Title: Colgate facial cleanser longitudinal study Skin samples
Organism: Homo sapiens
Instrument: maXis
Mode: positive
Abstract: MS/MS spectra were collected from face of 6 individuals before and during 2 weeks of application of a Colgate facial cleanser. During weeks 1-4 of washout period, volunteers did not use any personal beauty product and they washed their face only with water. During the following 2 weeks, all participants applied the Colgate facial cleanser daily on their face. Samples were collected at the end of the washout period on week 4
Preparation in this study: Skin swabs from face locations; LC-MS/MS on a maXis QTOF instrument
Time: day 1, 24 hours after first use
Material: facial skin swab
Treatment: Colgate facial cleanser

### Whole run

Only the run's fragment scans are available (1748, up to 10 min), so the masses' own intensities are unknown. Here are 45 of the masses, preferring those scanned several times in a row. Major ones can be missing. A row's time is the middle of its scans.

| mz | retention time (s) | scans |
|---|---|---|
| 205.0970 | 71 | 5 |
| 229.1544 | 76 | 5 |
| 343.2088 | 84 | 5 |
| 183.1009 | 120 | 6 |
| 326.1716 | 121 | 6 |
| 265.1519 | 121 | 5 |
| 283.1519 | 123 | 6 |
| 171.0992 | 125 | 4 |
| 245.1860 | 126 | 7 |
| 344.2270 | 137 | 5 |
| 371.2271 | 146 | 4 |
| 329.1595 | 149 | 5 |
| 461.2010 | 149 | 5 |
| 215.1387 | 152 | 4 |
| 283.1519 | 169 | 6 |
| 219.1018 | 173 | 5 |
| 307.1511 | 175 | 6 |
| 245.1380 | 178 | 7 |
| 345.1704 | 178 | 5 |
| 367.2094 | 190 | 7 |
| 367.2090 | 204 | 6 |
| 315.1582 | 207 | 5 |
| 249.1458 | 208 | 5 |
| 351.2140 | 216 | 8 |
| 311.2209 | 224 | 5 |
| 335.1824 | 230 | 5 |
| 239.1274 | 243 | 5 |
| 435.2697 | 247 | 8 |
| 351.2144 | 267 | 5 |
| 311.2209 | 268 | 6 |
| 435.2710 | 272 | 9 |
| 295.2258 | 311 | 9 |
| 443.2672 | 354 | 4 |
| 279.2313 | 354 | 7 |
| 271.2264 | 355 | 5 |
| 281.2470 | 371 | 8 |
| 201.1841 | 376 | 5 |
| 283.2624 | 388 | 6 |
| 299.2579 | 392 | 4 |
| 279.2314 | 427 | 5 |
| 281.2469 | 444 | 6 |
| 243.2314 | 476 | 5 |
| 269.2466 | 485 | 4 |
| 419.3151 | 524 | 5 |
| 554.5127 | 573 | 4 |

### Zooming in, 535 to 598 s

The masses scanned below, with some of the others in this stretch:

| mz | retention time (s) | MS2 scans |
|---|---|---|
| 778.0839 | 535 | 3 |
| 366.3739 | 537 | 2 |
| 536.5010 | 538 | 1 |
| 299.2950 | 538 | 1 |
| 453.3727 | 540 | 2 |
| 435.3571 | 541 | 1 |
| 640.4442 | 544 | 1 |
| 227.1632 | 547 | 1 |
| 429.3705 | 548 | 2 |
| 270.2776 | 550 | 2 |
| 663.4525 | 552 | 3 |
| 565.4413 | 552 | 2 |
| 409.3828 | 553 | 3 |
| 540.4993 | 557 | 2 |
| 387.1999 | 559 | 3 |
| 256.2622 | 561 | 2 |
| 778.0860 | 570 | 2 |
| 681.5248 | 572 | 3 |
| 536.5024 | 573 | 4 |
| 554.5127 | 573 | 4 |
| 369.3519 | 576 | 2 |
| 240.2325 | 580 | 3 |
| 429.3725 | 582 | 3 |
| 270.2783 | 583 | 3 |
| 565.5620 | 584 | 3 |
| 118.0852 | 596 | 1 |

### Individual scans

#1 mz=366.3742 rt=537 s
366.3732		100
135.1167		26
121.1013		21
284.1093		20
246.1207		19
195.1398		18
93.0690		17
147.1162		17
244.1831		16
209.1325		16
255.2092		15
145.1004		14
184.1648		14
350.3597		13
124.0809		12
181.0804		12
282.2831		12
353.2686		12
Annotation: Tentative composition C24H48NO+. A better scan would help confirm this.

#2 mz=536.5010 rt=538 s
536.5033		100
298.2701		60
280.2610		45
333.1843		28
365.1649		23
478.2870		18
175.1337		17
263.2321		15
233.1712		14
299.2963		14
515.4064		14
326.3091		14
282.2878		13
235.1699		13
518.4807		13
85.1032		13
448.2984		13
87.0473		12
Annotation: Composition C34H66NO3+; not identified further. A better scan would help confirm this. Some main peaks are unassigned, so the spectrum may be mixed.

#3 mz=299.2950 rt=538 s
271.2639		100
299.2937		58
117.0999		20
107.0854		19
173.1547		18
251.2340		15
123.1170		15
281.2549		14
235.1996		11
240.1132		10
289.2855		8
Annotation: Tentative composition C19H39O2+.
Annotated peaks:
107.0854 C8H11+
123.1170 C9H15+
173.1547 C10H21O2+ (loss of C9H18)
271.2639 C17H35O2+ (loss of C2H4)
299.2937 C19H39O2+ precursor
Ranked candidates for C19H38O2 [M+H]+:
Ethyl heptadecanoate, CCCCCCCCCCCCCCCCC(=O)OCC 0.20
nonyl 8-methylnonanoate, CCCCCCCCCOC(=O)CCCCCCC(C)C 0.05
something else 0.75

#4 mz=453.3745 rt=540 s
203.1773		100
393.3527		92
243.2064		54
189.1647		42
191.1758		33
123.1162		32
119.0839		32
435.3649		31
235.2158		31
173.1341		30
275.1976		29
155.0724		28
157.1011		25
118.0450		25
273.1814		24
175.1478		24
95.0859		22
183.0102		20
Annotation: Mass differences fit H2O to 435.3649, C2H4O2 to 393.3527. Small ions: 157.1011 C12H13+, 95.0859 C7H11+. No formula scored well. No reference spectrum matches.

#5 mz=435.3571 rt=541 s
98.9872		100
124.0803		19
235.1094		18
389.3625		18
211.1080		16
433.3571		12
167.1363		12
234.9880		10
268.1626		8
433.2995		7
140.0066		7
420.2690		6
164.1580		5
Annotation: Tentative composition C24H52O4P+. Some main peaks are unassigned, so the spectrum may be mixed.

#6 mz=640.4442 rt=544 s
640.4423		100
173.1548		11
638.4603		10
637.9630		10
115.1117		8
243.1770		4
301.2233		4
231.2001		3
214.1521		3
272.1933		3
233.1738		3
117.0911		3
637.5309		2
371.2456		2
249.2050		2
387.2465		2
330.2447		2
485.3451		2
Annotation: Small ions: 173.1548 C10H21O2+. No formula scored well. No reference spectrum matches.

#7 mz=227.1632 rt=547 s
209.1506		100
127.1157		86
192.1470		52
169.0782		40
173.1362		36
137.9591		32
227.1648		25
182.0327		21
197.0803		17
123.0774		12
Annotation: Tentative composition C13H23O3+. A better scan would help confirm this. Some main peaks are unassigned, so the spectrum may be mixed.

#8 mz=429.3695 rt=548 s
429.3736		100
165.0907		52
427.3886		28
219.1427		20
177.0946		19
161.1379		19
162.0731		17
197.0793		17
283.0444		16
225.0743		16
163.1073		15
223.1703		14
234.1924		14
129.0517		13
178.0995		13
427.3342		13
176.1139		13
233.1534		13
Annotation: Composition C29H49O2+; not identified further. A better scan would help confirm this. Some main peaks are unassigned, so the spectrum may be mixed.

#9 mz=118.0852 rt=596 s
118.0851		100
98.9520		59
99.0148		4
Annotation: Composition C5H12NO2+; not identified further. A better scan would help confirm this.

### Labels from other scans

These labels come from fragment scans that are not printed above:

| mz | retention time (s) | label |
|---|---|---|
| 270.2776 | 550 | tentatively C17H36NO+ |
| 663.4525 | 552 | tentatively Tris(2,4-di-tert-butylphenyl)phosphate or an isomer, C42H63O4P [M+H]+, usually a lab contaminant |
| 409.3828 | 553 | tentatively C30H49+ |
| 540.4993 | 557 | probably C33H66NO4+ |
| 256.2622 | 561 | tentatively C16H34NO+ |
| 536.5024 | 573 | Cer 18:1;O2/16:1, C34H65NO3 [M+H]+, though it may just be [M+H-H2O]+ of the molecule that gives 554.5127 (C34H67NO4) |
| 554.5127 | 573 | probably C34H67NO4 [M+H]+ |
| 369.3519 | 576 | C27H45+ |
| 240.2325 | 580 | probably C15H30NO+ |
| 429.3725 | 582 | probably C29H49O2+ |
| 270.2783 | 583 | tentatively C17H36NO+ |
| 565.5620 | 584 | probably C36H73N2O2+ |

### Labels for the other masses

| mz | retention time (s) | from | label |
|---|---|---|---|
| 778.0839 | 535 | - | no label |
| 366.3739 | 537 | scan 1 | tentatively C24H48NO+ |
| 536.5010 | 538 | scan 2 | probably C34H66NO3+ (the spectrum may be mixed) |
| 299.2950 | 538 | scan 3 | tentatively C19H39O2+ |
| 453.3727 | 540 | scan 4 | no label |
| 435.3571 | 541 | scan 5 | tentatively C24H52O4P+ (the spectrum may be mixed) |
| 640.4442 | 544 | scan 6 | no label |
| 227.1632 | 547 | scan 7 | tentatively C13H23O3+ (the spectrum may be mixed) |
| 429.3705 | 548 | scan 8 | probably C29H49O2+ (the spectrum may be mixed) |
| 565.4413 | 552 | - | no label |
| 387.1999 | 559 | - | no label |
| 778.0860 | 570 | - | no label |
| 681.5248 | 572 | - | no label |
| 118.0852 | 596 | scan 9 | probably C5H12NO2+ |